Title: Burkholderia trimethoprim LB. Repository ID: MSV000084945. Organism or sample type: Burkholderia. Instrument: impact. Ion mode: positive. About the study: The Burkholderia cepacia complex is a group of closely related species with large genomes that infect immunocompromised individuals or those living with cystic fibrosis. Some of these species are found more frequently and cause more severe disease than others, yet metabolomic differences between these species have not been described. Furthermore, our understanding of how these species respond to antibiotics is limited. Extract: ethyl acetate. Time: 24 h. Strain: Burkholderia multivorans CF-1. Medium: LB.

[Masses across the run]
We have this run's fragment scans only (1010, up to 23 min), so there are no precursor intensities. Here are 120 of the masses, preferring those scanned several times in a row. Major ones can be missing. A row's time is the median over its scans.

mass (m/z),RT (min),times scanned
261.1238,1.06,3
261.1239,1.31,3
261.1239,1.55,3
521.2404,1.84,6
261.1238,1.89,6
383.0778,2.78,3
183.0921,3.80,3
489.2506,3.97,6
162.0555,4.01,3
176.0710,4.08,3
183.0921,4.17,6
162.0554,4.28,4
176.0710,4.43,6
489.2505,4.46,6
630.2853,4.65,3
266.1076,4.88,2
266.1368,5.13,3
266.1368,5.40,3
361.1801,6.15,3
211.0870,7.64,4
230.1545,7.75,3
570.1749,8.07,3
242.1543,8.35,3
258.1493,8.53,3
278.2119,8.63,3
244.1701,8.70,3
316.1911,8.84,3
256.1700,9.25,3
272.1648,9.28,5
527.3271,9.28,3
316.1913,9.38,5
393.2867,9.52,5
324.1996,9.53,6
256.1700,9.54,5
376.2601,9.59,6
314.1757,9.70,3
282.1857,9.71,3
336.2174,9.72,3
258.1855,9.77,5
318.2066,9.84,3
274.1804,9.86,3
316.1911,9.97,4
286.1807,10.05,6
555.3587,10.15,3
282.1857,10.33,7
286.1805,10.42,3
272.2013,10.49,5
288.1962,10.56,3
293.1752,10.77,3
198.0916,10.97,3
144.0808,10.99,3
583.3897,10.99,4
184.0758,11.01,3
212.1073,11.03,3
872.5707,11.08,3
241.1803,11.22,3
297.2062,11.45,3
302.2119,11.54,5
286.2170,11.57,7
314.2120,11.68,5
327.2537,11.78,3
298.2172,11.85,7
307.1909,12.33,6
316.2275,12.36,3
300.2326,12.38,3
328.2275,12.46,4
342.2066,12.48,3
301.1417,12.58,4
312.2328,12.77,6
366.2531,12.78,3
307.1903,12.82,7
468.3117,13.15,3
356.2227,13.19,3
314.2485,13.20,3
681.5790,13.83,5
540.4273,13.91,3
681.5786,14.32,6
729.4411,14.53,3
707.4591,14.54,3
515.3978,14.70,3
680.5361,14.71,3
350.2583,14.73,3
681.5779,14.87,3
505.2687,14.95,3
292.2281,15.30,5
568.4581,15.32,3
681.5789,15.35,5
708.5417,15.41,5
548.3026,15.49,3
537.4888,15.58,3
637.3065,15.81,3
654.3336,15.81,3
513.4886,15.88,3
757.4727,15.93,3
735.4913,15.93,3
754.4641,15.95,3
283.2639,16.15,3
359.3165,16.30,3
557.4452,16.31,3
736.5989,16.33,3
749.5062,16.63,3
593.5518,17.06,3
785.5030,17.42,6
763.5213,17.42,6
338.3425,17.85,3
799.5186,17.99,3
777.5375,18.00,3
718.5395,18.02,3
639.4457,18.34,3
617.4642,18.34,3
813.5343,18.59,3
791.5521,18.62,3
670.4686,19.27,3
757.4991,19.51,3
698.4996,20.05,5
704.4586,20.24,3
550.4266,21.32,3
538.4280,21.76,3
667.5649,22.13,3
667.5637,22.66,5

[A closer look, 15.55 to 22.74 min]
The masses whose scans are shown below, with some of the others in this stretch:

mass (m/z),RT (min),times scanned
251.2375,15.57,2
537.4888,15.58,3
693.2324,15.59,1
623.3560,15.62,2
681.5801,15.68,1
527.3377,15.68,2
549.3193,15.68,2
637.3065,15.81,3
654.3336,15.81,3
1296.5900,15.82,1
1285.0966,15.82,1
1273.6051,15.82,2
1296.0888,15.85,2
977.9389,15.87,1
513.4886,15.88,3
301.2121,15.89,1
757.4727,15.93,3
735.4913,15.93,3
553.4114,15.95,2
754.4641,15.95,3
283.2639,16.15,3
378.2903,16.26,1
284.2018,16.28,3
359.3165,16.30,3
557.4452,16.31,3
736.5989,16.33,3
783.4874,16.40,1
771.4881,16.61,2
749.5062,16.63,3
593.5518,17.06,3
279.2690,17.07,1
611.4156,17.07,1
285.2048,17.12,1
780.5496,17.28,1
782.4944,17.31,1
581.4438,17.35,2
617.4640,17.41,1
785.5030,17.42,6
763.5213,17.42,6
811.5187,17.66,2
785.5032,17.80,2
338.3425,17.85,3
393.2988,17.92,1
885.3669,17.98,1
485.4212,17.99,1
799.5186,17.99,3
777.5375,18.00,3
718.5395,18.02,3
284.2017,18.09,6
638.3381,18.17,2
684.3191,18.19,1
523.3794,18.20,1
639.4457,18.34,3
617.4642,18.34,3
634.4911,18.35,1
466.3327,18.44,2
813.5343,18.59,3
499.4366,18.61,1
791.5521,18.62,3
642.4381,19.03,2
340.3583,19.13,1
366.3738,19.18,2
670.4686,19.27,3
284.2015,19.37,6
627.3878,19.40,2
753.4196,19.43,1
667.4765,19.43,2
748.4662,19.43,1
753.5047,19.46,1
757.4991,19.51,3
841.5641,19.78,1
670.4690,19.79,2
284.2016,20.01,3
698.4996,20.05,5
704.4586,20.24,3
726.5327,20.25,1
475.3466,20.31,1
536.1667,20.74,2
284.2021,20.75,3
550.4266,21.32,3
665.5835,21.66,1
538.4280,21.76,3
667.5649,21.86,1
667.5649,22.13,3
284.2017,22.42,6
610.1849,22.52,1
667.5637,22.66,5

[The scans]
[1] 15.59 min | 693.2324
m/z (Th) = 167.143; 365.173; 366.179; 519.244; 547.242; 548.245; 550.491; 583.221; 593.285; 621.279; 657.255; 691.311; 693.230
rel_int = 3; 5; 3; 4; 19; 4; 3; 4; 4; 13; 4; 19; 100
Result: Precursor loses HCl to 657.255. Fragments with one fitting formula: 167.143 C11H19O+.

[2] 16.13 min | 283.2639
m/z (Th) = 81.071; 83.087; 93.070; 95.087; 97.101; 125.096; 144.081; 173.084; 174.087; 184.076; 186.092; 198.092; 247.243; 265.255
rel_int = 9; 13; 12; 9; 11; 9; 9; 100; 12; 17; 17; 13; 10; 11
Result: The ion is C18H35O2+. A better scan would help confirm this. Much of the strong signal is not assigned to this ion.

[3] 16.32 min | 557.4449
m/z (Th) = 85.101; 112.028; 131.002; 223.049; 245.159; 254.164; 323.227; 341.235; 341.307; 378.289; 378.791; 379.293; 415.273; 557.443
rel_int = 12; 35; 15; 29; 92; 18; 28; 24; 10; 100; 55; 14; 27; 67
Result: Fragments with one fitting formula: 85.101 C6H13+.

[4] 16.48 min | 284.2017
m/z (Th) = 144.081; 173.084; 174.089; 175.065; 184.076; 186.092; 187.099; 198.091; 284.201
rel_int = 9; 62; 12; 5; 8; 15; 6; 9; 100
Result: [M+H]+ of C19H25NO; best candidate, uncertain: 3-methyl-2-[(E)-non-2-enyl]-1H-quinolin-4-one, CCCCCCC=CCc1[nH]c2ccccc2c(=O)c1C. Likely class: Quinolines and derivatives.
Possible structures for C19H25NO [M+H]+ (probability): 0.61 3-methyl-2-[(E)-non-2-enyl]-1H-quinolin-4-one, CCCCCCC=CCc1[nH]c2ccccc2c(=O)c1C; 0.06 2-methyl-3-[(Z)-non-2-enyl]-1H-quinolin-4-one, CCCCCCC=CCc1c(C)[nH]c2ccccc2c1=O; 0.33 not listed
Peaks: 144.081 C10H10N+; 173.084 C11H11NO+•; 184.076 C12H10NO+; 186.092 C12H12NO+ (loss of C7H14); 198.091 C13H12NO+ (loss of C6H14); 284.201 C19H26NO+ (precursor)

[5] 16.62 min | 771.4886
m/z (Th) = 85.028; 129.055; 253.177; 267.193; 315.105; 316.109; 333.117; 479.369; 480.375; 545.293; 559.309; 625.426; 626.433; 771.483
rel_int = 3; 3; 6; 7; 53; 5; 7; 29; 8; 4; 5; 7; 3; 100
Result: Ion C39H72NaO13+, likely [M+Na]+ of C39H72O13; structure open.
Possible structures for C39H72O13 [M+Na]+ (probability): 0.13 CCCCCCCCCCCC(CC(=O)OC(CCCCCCCCCC)CC(=O)O)OC1OC(C)C(O)C(O)C1OC1OC(C)C(O)C(O)C1O (in silico); 0.04 CCCCCCCCCCCC(CC(=O)O)OC(=O)CC(CCCCCCCCCC)OC1OC(C)C(O)C(O)C1OC1OC(C)C(O)C(O)C1O (in silico); 0.83 not listed
Peaks: 85.028 C4H5O2+; 129.055 C6H9O3+; 253.177 C13H26NaO3+; 267.193 C14H28NaO3+; 315.105 C12H20NaO8+; 333.117 C12H22NaO9+; 545.293 C25H46NaO11+; 559.309 C26H48NaO11+; 771.483 C39H72NaO13+ (precursor)

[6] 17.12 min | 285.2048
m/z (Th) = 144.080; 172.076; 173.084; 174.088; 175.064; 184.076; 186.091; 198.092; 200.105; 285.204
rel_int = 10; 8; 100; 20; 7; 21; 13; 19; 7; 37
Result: [M+H]+ of C19H25NO; best candidate, uncertain: 3-methyl-2-[(E)-non-2-enyl]-1H-quinolin-4-one, CCCCCCC=CCc1[nH]c2ccccc2c(=O)c1C. Likely class: Quinolines and derivatives. What was isolated is the M+1 isotope of that ion.

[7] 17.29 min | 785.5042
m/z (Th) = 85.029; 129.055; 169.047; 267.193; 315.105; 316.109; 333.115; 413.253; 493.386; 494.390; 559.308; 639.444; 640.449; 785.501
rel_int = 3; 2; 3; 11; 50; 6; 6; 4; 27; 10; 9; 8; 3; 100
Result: Likely CCCCCCCCCCCC(CC(=O)O)OC(=O)CC(CCCCCCCCCCC)OC1OC(C)C(O)C(O)C1OC1OC(C)C(O)C(O)C1O or a close isomer (C40H74O13, [M+Na]+). Likely class: Fatty Acyls.
Peaks: 85.029 C4H5O2+; 129.055 C6H9O3+; 169.047 C6H10NaO4+; 267.193 C14H28NaO3+; 315.105 C12H20NaO8+; 333.115 C12H22NaO9+; 413.253 C22H37O7+; 493.386 C28H54NaO5+; 559.308 C26H48NaO11+; 639.444 C34H64NaO9+; 785.501 C40H74NaO13+ (precursor)

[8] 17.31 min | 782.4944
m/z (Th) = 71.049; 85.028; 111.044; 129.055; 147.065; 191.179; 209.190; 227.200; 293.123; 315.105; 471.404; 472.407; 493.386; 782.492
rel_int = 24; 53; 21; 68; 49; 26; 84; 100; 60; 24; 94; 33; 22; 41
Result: Fragments with one fitting formula: 129.055 C6H9O3+, 111.044 C6H7O2+, 85.028 C4H5O2+.

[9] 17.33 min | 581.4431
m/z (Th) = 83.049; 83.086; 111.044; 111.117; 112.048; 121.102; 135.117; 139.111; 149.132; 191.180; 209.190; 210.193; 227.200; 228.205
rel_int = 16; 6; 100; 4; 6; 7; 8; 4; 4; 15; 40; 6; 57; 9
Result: Formula candidates: C34H61O7+ 0.71. If right, neutral C34H60O7, [M+H]+. Assuming C34H61O7+: fragment formulas: 227.200 C14H27O2+, 209.190 C14H25O+, 191.180 C14H23+, 139.111 C9H15O+, 135.117 C10H15+, 121.102 C9H13+, 111.117 C8H15+, 111.044 C6H7O2+, 83.086 C6H11+, 83.049 C5H7O+.

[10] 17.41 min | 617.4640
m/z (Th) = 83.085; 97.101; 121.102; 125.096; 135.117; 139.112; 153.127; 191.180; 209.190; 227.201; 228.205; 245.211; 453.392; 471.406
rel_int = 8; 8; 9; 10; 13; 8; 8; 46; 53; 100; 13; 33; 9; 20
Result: [M+H]+ of C34H64O9; a weak lead is CCCCCCCCCCCC(CC(=O)O)OC(=O)CC(CCCCCCCCCCC)OC1OC(C)C(O)C(O)C1O or something close to it. Likely class: Fatty Acyls.
Possible structures for C34H64O9 [M+H]+ (probability): 0.27 CCCCCCCCCCCC(CC(=O)O)OC(=O)CC(CCCCCCCCCCC)OC1OC(C)C(O)C(O)C1O; 0.73 not listed
Peaks: 83.085 C6H11+; 97.101 C7H13+; 121.102 C9H13+; 125.096 C8H13O+; 135.117 C10H15+; 139.112 C9H15O+; 153.127 C10H17O+; 191.180 C14H23+; 209.190 C14H25O+; 227.201 C14H27O2+; 245.211 C14H29O3+; 471.406 C28H55O5+

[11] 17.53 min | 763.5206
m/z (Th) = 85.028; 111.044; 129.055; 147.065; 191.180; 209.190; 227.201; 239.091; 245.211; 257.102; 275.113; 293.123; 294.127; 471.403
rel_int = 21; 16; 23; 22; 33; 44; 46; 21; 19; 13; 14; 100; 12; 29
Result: This mass peaks at the same time as that of scan 7, and together they fit one molecule, C40H74O13, as [M+Na]+ there and [M+H]+ here. [M+H]+ of C40H74O13; a weak lead is CCCCCCCCCCCC(CC(=O)O)OC(=O)CC(CCCCCCCCCCC)OC1OC(C)C(O)C(O)C1OC1OC(C)C(O)C(O)C1O or something close to it. Likely class: Fatty Acyls.
Peaks: 85.028 C4H5O2+; 111.044 C6H7O2+; 129.055 C6H9O3+; 147.065 C6H11O4+; 191.180 C14H23+; 209.190 C14H25O+; 227.201 C14H27O2+; 239.091 C12H15O5+; 245.211 C14H29O3+; 257.102 C12H17O6+; 275.113 C12H19O7+; 293.123 C12H21O8+; 471.403 C28H55O5+

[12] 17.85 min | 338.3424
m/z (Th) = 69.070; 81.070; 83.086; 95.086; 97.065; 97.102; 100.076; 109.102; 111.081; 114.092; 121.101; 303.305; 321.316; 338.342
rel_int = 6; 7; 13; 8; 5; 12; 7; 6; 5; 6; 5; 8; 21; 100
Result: Ion C22H44NO+, likely [M+H]+ of C22H43NO; structure open. Likely class: Fatty Acyls.
Peaks: 69.070 C5H9+; 81.070 C6H9+; 83.086 C6H11+; 95.086 C7H11+; 97.065 C6H9O+; 97.102 C7H13+; 100.076 C5H10NO+; 109.102 C8H13+; 111.081 C7H11O+; 114.092 C6H12NO+; 121.101 C9H13+; 303.305 C22H39+ (loss of H2O + NH3); 321.316 C22H41O+ (loss of NH3); 338.342 C22H44NO+ (precursor)

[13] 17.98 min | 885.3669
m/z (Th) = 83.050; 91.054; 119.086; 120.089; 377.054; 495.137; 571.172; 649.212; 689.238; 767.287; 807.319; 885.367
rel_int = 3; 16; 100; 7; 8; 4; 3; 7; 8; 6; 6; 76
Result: [M+H]+ of C53H58O8P2; best candidate, uncertain: CC(C)(c1ccccc1)c1ccc(OP2(=O)OCC3(CO2)COP(=O)(Oc2ccc(C(C)(C)c4ccccc4)cc2C(C)(C)c2ccccc2)OC3)c(C(C)(C)c2ccccc2)c1. A better scan would help confirm this.
Possible structures for C53H58O8P2 [M+H]+ (probability): 0.52 CC(C)(c1ccccc1)c1ccc(OP2(=O)OCC3(CO2)COP(=O)(Oc2ccc(C(C)(C)c4ccccc4)cc2C(C)(C)c2ccccc2)OC3)c(C(C)(C)c2ccccc2)c1; 0.48 not listed
Peaks: 91.054 C7H7+; 119.086 C9H11+; 377.054 C14H19O8P2+; 649.212 C35H39O8P2+; 807.319 C47H53O8P2+ (loss of C6H6); 885.367 C53H59O8P2+ (precursor)

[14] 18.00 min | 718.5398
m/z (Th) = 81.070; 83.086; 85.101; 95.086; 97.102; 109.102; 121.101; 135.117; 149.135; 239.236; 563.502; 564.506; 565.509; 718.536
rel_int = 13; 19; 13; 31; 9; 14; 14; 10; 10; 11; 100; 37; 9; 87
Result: The ion is C39H77NO8P+.

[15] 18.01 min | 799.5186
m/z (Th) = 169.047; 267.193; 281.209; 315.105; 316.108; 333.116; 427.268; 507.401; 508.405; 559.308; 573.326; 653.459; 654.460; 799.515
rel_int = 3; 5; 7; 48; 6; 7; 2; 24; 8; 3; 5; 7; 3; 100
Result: Ion C41H76NaO13+, likely [M+Na]+ of C41H76O13; structure open.
Peaks: 169.047 C6H10NaO4+; 267.193 C14H28NaO3+; 281.209 C15H30NaO3+; 315.105 C12H20NaO8+; 333.116 C12H22NaO9+; 507.401 C29H56NaO5+; 559.308 C26H48NaO11+; 653.459 C35H66NaO9+; 799.515 C41H76NaO13+ (precursor)

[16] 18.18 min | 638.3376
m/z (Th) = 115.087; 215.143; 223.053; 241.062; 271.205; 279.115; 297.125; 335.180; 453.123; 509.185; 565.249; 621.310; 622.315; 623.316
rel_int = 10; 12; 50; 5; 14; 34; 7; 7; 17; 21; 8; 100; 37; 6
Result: Tentative composition C33H54NO7P2+.
Possible structures for C33H50O7P2 [M+NH4]+ (probability): 0.45 CC(C)(C)c1ccc(OP2OCC3(CO2)COP(=O)(Oc2ccc(C(C)(C)C)cc2C(C)(C)C)OC3)c(C(C)(C)C)c1; 0.55 not listed
Peaks: 215.143 C15H19O+; 223.053 C11H12O3P+; 241.062 C11H14O4P+; 271.205 C19H27O+; 279.115 C15H20O3P+; 297.125 C15H22O4P+; 335.180 C26H23+; 453.123 C21H27O7P2+; 509.185 C25H35O7P2+; 565.249 C29H43O7P2+ (loss of C4H11N); 621.310 C33H51O7P2+ (loss of NH3)

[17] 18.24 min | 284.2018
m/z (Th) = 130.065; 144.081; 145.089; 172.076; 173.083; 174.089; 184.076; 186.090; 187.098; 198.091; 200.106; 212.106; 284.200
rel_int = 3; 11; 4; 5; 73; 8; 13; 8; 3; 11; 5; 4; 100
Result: [M+H]+ of C19H25NO; best candidate, uncertain: 3-methyl-2-[(E)-non-2-enyl]-1H-quinolin-4-one, CCCCCCC=CCc1[nH]c2ccccc2c(=O)c1C. Likely class: Quinolines and derivatives.
Possible structures for C19H25NO [M+H]+ (probability): 0.62 3-methyl-2-[(E)-non-2-enyl]-1H-quinolin-4-one, CCCCCCC=CCc1[nH]c2ccccc2c(=O)c1C; 0.06 2-methyl-3-[(Z)-non-2-enyl]-1H-quinolin-4-one, CCCCCCC=CCc1c(C)[nH]c2ccccc2c1=O; 0.32 not listed
Peaks: 144.081 C10H10N+; 172.076 C11H10NO+; 173.083 C11H11NO+•; 184.076 C12H10NO+; 198.091 C13H12NO+ (loss of C6H14); 200.106 C13H14NO+ (loss of C6H12); 212.106 C14H14NO+ (loss of C5H12); 284.200 C19H26NO+ (precursor)

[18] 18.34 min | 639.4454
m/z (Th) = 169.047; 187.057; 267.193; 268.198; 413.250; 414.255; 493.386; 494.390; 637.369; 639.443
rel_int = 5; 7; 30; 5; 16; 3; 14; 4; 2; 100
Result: [M+Na]+ of C34H64O9; a weak lead is CCCCCCCCCCCC(CC(=O)O)OC(=O)CC(CCCCCCCCCCC)OC1OC(C)C(O)C(O)C1O or something close to it. Likely class: Fatty Acyls.
Peaks: 169.047 C6H10NaO4+; 187.057 C6H12NaO5+; 267.193 C14H28NaO3+; 413.250 C20H38NaO7+; 493.386 C28H54NaO5+; 639.443 C34H64NaO9+ (precursor)

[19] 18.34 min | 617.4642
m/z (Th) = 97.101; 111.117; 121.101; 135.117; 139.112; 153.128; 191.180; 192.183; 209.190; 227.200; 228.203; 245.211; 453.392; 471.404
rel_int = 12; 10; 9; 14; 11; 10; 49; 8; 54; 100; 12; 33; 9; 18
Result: Comes out with scan 18, and together they fit one molecule, C34H64O9, as [M+Na]+ there and [M+H]+ here. [M+H]+ of C34H64O9; a weak lead is CCCCCCCCCCCC(CC(=O)O)OC(=O)CC(CCCCCCCCCCC)OC1OC(C)C(O)C(O)C1O or something close to it.
Possible structures for C34H64O9 [M+H]+ (probability): 0.40 CCCCCCCCCCCC(CC(=O)O)OC(=O)CC(CCCCCCCCCCC)OC1OC(C)C(O)C(O)C1O; 0.60 not listed
Peaks: 97.101 C7H13+; 111.117 C8H15+; 121.101 C9H13+; 135.117 C10H15+; 139.112 C9H15O+; 153.128 C10H17O+; 191.180 C14H23+; 209.190 C14H25O+; 227.200 C14H27O2+; 245.211 C14H29O3+; 471.404 C28H55O5+

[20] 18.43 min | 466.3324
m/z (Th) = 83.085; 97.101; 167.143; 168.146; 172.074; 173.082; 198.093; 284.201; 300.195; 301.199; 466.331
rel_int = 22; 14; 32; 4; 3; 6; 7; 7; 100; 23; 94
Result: Tentative composition C30H44NO3+.
Peaks: 83.085 C6H11+; 97.101 C7H13+; 167.143 C11H19O+; 284.201 C19H26NO+; 300.195 C19H26NO2+; 466.331 C30H44NO3+ (precursor)

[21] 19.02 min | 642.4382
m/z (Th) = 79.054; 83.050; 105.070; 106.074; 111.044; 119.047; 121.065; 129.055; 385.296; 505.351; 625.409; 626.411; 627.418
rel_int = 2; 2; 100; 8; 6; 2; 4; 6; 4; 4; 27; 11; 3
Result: Tentative composition C38H60NO7+.
Possible structures for C38H56O7 [M+NH4]+ (probability): 0.16 CCCCCCCCCCCCCCCC(=O)OCC(O)C1OC(c2ccc(C)cc2)OC2COC(c3ccc(C)cc3)OC21 (in silico); 0.84 not listed
Peaks: 105.070 C8H9+; 111.044 C6H7O2+; 129.055 C6H9O3+; 385.296 C22H41O5+; 625.409 C38H57O7+ (loss of NH3)

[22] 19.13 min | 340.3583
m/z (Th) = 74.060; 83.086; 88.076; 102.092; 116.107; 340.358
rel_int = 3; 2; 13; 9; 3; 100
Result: [M+H]+ of C22H45NO; a weak lead is Docosanamide, CCCCCCCCCCCCCCCCCCCCCC(N)=O or something close to it. Likely class: Fatty Acyls.
Peaks: 74.060 C3H8NO+; 83.086 C6H11+; 88.076 C4H10NO+; 102.092 C5H12NO+; 116.107 C6H14NO+; 340.358 C22H46NO+ (precursor)

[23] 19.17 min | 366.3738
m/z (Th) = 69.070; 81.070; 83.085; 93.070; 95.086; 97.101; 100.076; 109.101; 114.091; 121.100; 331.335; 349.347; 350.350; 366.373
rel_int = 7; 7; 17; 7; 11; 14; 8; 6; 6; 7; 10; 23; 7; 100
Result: Ion C24H48NO+, likely [M+H]+ of C24H47NO; structure open. Likely class: Fatty Acyls.
Peaks: 69.070 C5H9+; 81.070 C6H9+; 83.085 C6H11+; 93.070 C7H9+; 95.086 C7H11+; 97.101 C7H13+; 100.076 C5H10NO+; 109.101 C8H13+; 114.091 C6H12NO+; 121.100 C9H13+; 349.347 C24H45O+ (loss of NH3); 366.373 C24H48NO+ (precursor)

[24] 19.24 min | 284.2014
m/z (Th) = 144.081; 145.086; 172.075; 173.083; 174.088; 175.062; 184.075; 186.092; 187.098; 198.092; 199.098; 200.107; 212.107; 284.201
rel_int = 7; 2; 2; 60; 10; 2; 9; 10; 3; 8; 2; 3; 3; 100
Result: [M+H]+ of C19H25NO; best candidate, uncertain: 3-methyl-2-[(E)-non-2-enyl]-1H-quinolin-4-one, CCCCCCC=CCc1[nH]c2ccccc2c(=O)c1C. Likely class: Quinolines and derivatives.
Possible structures for C19H25NO [M+H]+ (probability): 0.62 3-methyl-2-[(E)-non-2-enyl]-1H-quinolin-4-one, CCCCCCC=CCc1[nH]c2ccccc2c(=O)c1C; 0.06 2-methyl-3-[(Z)-non-2-enyl]-1H-quinolin-4-one, CCCCCCC=CCc1c(C)[nH]c2ccccc2c1=O; 0.32 not listed
Peaks: 144.081 C10H10N+; 172.075 C11H10NO+; 173.083 C11H11NO+•; 184.075 C12H10NO+; 186.092 C12H12NO+ (loss of C7H14); 198.092 C13H12NO+ (loss of C6H14); 200.107 C13H14NO+ (loss of C6H12); 212.107 C14H14NO+ (loss of C5H12); 284.201 C19H26NO+ (precursor)

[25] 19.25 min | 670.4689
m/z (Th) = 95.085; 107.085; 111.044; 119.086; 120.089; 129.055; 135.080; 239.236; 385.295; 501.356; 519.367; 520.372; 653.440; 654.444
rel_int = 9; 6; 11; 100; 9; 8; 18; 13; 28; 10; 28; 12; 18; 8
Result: Tentative composition C40H64NO7+.
Possible structures for C40H60O7 [M+NH4]+ (probability): 0.11 CCCCCCCCCCCCCCCC(=O)OCC(O)C1OC(c2ccc(C)c(C)c2)OC2COC(c3ccc(C)c(C)c3)OC21 (in silico); 0.03 CCCCCCCCCCCCCCCC(=O)OC(CO)C1OC(c2ccc(C)c(C)c2)OC2COC(c3ccc(C)c(C)c3)OC21 (in silico); 0.86 not listed
Peaks: 95.085 C7H11+; 107.085 C8H11+; 111.044 C6H7O2+; 119.086 C9H11+; 129.055 C6H9O3+; 135.080 C9H11O+; 239.236 C16H31O+; 385.295 C22H41O5+; 519.367 C31H51O6+; 653.440 C40H61O7+ (loss of NH3)

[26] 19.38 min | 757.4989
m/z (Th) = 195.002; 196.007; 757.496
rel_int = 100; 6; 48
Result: Ion C39H75NaO10P+, likely [M+Na]+ of C39H75O10P; structure open. Likely class: Glycerophospholipids.
Peaks: 195.002 C3H9NaO6P+; 757.496 C39H75NaO10P+ (precursor)

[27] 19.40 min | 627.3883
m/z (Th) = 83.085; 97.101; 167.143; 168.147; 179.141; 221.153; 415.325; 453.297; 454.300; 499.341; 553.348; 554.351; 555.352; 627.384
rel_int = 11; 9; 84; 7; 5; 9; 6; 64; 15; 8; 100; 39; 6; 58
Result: Ion C35H56NaO8+, likely [M+Na]+ of C35H56O8; structure open.
Peaks: 83.085 C6H11+; 97.101 C7H13+; 167.143 C11H19O+; 179.141 C10H20NaO+; 221.153 C14H21O2+; 453.297 C27H42NaO4+; 627.384 C35H56NaO8+ (precursor)

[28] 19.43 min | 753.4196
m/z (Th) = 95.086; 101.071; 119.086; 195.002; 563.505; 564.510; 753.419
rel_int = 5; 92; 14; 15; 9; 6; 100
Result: Fragments with one fitting formula: 119.086 C9H11+, 101.071 C4H9N2O+, 95.086 C7H11+.

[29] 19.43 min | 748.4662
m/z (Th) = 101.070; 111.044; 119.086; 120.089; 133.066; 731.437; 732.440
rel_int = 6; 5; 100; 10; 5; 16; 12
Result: Fragments with one fitting formula: 119.086 C9H11+, 111.044 C6H7O2+.

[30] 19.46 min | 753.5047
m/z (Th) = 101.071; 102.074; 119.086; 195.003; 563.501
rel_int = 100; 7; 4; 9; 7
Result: Tentative composition C40H75NaO9P+. Another ion of the same compound would help confirm this. Much of the strong signal is not assigned to this ion.

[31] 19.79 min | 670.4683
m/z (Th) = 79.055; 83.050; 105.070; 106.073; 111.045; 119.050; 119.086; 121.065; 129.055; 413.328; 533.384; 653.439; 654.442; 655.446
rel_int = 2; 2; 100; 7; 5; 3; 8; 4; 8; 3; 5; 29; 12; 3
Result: Ion C40H64NO7+, likely [M+NH4]+ of C40H60O7; structure open.
Possible structures for C40H60O7 [M+NH4]+ (probability): 0.48 CCCCCCCCCCCCCCCCCC(=O)OCC(O)C1OC(c2ccc(C)cc2)OC2COC(c3ccc(C)cc3)OC21; 0.52 not listed
Peaks: 105.070 C8H9+; 111.045 C6H7O2+; 119.086 C9H11+; 121.065 C8H9O+; 129.055 C6H9O3+; 533.384 C32H53O6+

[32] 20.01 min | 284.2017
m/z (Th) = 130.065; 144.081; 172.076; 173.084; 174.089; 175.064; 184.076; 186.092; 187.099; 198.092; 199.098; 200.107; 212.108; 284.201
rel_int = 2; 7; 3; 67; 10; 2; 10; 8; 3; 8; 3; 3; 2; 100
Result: [M+H]+ of C19H25NO; best candidate, uncertain: 3-methyl-2-[(E)-non-2-enyl]-1H-quinolin-4-one, CCCCCCC=CCc1[nH]c2ccccc2c(=O)c1C. Likely class: Quinolines and derivatives.
Possible structures for C19H25NO [M+H]+ (probability): 0.62 3-methyl-2-[(E)-non-2-enyl]-1H-quinolin-4-one, CCCCCCC=CCc1[nH]c2ccccc2c(=O)c1C; 0.06 2-methyl-3-[(Z)-non-2-enyl]-1H-quinolin-4-one, CCCCCCC=CCc1c(C)[nH]c2ccccc2c1=O; 0.32 not listed
Peaks: 144.081 C10H10N+; 172.076 C11H10NO+; 173.084 C11H11NO+•; 184.076 C12H10NO+; 186.092 C12H12NO+ (loss of C7H14); 198.092 C13H12NO+ (loss of C6H14); 200.107 C13H14NO+ (loss of C6H12); 284.201 C19H26NO+ (precursor)

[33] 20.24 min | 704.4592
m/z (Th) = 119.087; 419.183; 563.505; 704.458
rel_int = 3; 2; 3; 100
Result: Tentative composition C42H64NaO7+. What was isolated is the M+1 isotope of that ion.

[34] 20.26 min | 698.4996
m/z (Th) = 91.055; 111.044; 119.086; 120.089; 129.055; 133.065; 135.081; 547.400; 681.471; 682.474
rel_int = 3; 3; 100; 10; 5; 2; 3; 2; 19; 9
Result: Ion C42H68NO7+, likely [M+NH4]+ of C42H64O7; structure open.
Possible structures for C42H64O7 [M+NH4]+ (probability): 0.33 CCCCCCCCCCCCCCCCCC(=O)OCC(O)C1OC(c2ccc(C)c(C)c2)OC2COC(c3ccc(C)c(C)c3)OC21; 0.67 not listed
Peaks: 119.086 C9H11+; 129.055 C6H9O3+; 681.471 C42H65O7+ (loss of NH3)

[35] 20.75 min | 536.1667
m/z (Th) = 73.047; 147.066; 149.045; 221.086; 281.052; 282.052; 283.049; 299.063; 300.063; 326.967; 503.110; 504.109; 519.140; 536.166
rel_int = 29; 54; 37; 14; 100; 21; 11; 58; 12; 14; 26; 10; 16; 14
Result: Precursor loses NH3 to 519.140. Fragments with one fitting formula: 149.045 C6H5N4O+, 147.066 C7H7N4+.

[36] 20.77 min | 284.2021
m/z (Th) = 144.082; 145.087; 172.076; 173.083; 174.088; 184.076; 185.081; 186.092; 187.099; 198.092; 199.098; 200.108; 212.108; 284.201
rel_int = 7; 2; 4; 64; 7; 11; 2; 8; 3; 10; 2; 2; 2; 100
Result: [M+H]+ of C19H25NO; best candidate, uncertain: 3-methyl-2-[(E)-non-2-enyl]-1H-quinolin-4-one, CCCCCCC=CCc1[nH]c2ccccc2c(=O)c1C. Likely class: Quinolines and derivatives.
Possible structures for C19H25NO [M+H]+ (probability): 0.62 3-methyl-2-[(E)-non-2-enyl]-1H-quinolin-4-one, CCCCCCC=CCc1[nH]c2ccccc2c(=O)c1C; 0.06 2-methyl-3-[(Z)-non-2-enyl]-1H-quinolin-4-one, CCCCCCC=CCc1c(C)[nH]c2ccccc2c1=O; 0.32 not listed
Peaks: 144.082 C10H10N+; 172.076 C11H10NO+; 173.083 C11H11NO+•; 184.076 C12H10NO+; 186.092 C12H12NO+ (loss of C7H14); 198.092 C13H12NO+ (loss of C6H14); 284.201 C19H26NO+ (precursor)

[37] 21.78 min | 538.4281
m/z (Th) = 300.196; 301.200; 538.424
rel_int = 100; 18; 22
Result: Tentative composition C35H56NO3+.
Peaks: 300.196 C19H26NO2+; 538.424 C35H56NO3+ (precursor)

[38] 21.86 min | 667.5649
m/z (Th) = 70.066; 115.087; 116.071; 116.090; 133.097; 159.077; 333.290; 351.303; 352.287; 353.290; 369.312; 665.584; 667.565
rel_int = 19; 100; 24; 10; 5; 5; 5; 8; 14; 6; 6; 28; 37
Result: Ion C39H75N2O6+, likely [M+H]+ of C39H74N2O6; structure open. Likely class: Carboxylic acids and derivatives.
Possible structures for C39H74N2O6 [M+H]+ (probability): 0.11 CCCCCCC=CCCCCCCCC(O)CC(=O)OC(CCCCCCCCCCCCC)CC(=O)NC(CCCN)C(=O)O (in silico); 0.89 not listed
Peaks: 70.066 C4H8N+; 115.087 C5H11N2O+; 116.071 C5H10NO2+; 133.097 C5H13N2O2+; 159.077 C6H11N2O3+; 333.290 C21H37N2O+; 352.287 C24H36N2+•; 369.312 C21H41N2O3+; 667.565 C39H75N2O6+ (precursor)

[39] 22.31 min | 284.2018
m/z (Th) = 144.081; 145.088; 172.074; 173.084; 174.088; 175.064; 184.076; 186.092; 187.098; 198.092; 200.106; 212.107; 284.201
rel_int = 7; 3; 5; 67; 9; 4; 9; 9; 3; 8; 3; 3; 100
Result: [M+H]+ of C19H25NO; best candidate, uncertain: 3-methyl-2-[(E)-non-2-enyl]-1H-quinolin-4-one, CCCCCCC=CCc1[nH]c2ccccc2c(=O)c1C.
Possible structures for C19H25NO [M+H]+ (probability): 0.62 3-methyl-2-[(E)-non-2-enyl]-1H-quinolin-4-one, CCCCCCC=CCc1[nH]c2ccccc2c(=O)c1C; 0.06 2-methyl-3-[(Z)-non-2-enyl]-1H-quinolin-4-one, CCCCCCC=CCc1c(C)[nH]c2ccccc2c1=O; 0.32 not listed
Peaks: 144.081 C10H10N+; 173.084 C11H11NO+•; 184.076 C12H10NO+; 186.092 C12H12NO+ (loss of C7H14); 198.092 C13H12NO+ (loss of C6H14); 212.107 C14H14NO+ (loss of C5H12); 284.201 C19H26NO+ (precursor)

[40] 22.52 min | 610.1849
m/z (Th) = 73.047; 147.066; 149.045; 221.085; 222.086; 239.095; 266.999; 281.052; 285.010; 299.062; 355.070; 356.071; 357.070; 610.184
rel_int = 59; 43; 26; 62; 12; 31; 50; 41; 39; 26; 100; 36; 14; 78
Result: Fragments with one fitting formula: 149.045 C5H9O5+, 147.066 C6H11O4+.

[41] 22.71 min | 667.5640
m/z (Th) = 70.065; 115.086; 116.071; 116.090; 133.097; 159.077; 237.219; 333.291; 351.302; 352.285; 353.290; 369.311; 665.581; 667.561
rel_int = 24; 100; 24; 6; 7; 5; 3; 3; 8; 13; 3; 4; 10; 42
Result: Ion C39H75N2O6+, likely [M+H]+ of C39H74N2O6; structure open. Likely class: Carboxylic acids and derivatives.
Possible structures for C39H74N2O6 [M+H]+ (probability): 0.11 CCCCCCC=CCCCCCCCC(O)CC(=O)OC(CCCCCCCCCCCCC)CC(=O)NC(CCCN)C(=O)O (in silico); 0.89 not listed
Peaks: 70.065 C4H8N+; 115.086 C5H11N2O+; 116.071 C5H10NO2+; 133.097 C5H13N2O2+; 159.077 C6H11N2O3+; 351.302 C21H39N2O2+; 352.285 C21H38NO3+; 369.311 C21H41N2O3+; 667.561 C39H75N2O6+ (precursor)

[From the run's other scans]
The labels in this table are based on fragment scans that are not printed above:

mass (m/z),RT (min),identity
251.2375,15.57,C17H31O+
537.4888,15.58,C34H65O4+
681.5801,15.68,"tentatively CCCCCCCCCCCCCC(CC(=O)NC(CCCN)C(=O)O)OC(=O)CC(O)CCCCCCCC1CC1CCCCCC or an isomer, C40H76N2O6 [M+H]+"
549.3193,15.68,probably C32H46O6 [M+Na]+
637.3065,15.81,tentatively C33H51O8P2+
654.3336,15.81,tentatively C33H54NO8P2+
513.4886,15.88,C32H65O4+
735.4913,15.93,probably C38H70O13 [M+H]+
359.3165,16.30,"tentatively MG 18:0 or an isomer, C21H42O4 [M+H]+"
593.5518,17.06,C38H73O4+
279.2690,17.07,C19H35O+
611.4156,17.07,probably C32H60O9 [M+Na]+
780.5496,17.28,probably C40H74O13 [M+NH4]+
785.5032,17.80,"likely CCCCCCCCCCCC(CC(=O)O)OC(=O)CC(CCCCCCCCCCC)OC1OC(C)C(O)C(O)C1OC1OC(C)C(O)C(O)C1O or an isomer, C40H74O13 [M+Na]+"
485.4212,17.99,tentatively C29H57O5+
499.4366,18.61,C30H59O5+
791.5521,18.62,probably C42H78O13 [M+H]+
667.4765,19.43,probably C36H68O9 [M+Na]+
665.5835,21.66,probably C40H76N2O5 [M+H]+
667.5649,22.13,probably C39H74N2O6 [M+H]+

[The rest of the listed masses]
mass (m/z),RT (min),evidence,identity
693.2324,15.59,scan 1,unknown
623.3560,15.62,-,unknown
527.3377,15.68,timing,probably [M+H]+ of the molecule that gives 549.3193 (C32H46O6)
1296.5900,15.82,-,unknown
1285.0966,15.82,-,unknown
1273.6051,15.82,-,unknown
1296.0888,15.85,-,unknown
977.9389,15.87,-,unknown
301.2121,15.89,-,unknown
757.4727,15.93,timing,probably [M+Na]+ of the molecule that gives 735.4913 (C38H70O13)
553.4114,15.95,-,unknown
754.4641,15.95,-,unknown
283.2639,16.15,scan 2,probably C18H35O2+ (the spectrum may be mixed)
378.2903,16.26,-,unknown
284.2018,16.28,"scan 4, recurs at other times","tentatively 3-methyl-2-[(E)-non-2-enyl]-1H-quinolin-4-one, C19H25NO [M+H]+ (perhaps background, or a peak's tail)"
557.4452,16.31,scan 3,unknown
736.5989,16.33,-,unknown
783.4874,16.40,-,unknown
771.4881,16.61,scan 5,probably C39H72O13 [M+Na]+
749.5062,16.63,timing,probably [M+H]+ of the molecule that gives 771.4881 (C39H72O13)
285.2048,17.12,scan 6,perhaps an isotope peak of C19H26NO+
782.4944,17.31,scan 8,unknown
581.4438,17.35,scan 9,unknown
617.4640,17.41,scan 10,"tentatively CCCCCCCCCCCC(CC(=O)O)OC(=O)CC(CCCCCCCCCCC)OC1OC(C)C(O)C(O)C1O or an isomer, C34H64O9 [M+H]+"
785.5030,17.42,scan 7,"likely CCCCCCCCCCCC(CC(=O)O)OC(=O)CC(CCCCCCCCCCC)OC1OC(C)C(O)C(O)C1OC1OC(C)C(O)C(O)C1O or an isomer, C40H74O13 [M+Na]+"
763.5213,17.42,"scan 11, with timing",probably [M+H]+ of the molecule that gives 785.5030 (C40H74O13)
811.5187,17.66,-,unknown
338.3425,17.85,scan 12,probably C22H43NO [M+H]+
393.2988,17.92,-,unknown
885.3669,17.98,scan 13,"tentatively CC(C)(c1ccccc1)c1ccc(OP2(=O)OCC3(CO2)COP(=O)(Oc2ccc(C(C)(C)c4ccccc4)cc2C(C)(C)c2ccccc2)OC3)c(C(C)(C)c2ccccc2)c1, C53H58O8P2 [M+H]+, usually a lab contaminant"
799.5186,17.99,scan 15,probably C41H76O13 [M+Na]+
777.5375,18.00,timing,probably [M+H]+ of the molecule that gives 799.5186 (C41H76O13)
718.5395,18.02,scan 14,probably C39H77NO8P+
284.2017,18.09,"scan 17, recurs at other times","tentatively 3-methyl-2-[(E)-non-2-enyl]-1H-quinolin-4-one, C19H25NO [M+H]+ (perhaps background, or a peak's tail)"
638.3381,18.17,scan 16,tentatively C33H54NO7P2+
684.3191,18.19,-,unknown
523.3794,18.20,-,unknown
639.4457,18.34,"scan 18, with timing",probably [M+Na]+ of the molecule that gives 617.4642 (C34H64O9)
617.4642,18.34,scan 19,"tentatively CCCCCCCCCCCC(CC(=O)O)OC(=O)CC(CCCCCCCCCCC)OC1OC(C)C(O)C(O)C1O or an isomer, C34H64O9 [M+H]+"
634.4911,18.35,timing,probably [M+NH4]+ of the molecule that gives 617.4642 (C34H64O9)
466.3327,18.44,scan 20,tentatively C30H44NO3+
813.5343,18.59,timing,probably [M+Na]+ of the molecule that gives 791.5521 (C42H78O13)
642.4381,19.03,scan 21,tentatively C38H60NO7+
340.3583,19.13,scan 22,"tentatively Docosanamide or an isomer, C22H45NO [M+H]+, usually a lab contaminant"
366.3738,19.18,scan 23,probably C24H47NO [M+H]+
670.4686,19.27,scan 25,tentatively C40H64NO7+
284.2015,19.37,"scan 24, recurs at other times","tentatively 3-methyl-2-[(E)-non-2-enyl]-1H-quinolin-4-one, C19H25NO [M+H]+ (perhaps background, or a peak's tail)"
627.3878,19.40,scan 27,probably C35H56O8 [M+Na]+
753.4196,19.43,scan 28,unknown
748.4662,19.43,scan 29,unknown
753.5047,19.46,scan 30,tentatively C40H75NaO9P+ (the spectrum may be mixed)
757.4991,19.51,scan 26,probably C39H75O10P [M+Na]+
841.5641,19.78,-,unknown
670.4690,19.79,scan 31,probably C40H60O7 [M+NH4]+
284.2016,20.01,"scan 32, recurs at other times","tentatively 3-methyl-2-[(E)-non-2-enyl]-1H-quinolin-4-one, C19H25NO [M+H]+ (perhaps background, or a peak's tail)"
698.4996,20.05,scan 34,probably C42H64O7 [M+NH4]+
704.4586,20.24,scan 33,perhaps an isotope peak of C42H64NaO7+
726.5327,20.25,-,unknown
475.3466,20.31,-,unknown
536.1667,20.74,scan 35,unknown
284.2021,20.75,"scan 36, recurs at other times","tentatively 3-methyl-2-[(E)-non-2-enyl]-1H-quinolin-4-one, C19H25NO [M+H]+ (perhaps background, or a peak's tail)"
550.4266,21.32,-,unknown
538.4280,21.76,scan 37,tentatively C35H56NO3+
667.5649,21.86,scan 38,probably C39H74N2O6 [M+H]+
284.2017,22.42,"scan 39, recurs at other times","tentatively 3-methyl-2-[(E)-non-2-enyl]-1H-quinolin-4-one, C19H25NO [M+H]+ (perhaps background, or a peak's tail)"
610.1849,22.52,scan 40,unknown
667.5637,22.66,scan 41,probably C39H74N2O6 [M+H]+

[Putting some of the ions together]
- At 15.68 min, 2 masses probably come from one molecule, C32H46O6: 549.3193 [M+Na]+ and 527.3377 [M+H]+.
- At 15.93 min, 2 masses probably come from one molecule, C38H70O13: 735.4913 [M+H]+ and 757.4727 [M+Na]+.
- At 16.61 min, 2 masses probably come from one molecule, C39H72O13: 771.4881 [M+Na]+ and 749.5062 [M+H]+.
- At 17.42 min, 2 masses probably come from one molecule, likely CCCCCCCCCCCC(CC(=O)O)OC(=O)CC(CCCCCCCCCCC)OC1OC(C)C(O)C(O)C1OC1OC(C)C(O)C(O)C1O or an isomer (C40H74O13): 785.5030 [M+Na]+ and 763.5213 [M+H]+.
- At 17.99 min, 2 masses probably come from one molecule, C41H76O13: 799.5186 [M+Na]+ and 777.5375 [M+H]+.
- At 18.34 min, 3 masses probably come from one molecule, tentatively CCCCCCCCCCCC(CC(=O)O)OC(=O)CC(CCCCCCCCCCC)OC1OC(C)C(O)C(O)C1O or an isomer (C34H64O9): 617.4642 [M+H]+, 639.4457 [M+Na]+ and 634.4911 [M+NH4]+.
- At 18.62 min, 2 masses probably come from one molecule, C42H78O13: 791.5521 [M+H]+ and 813.5343 [M+Na]+.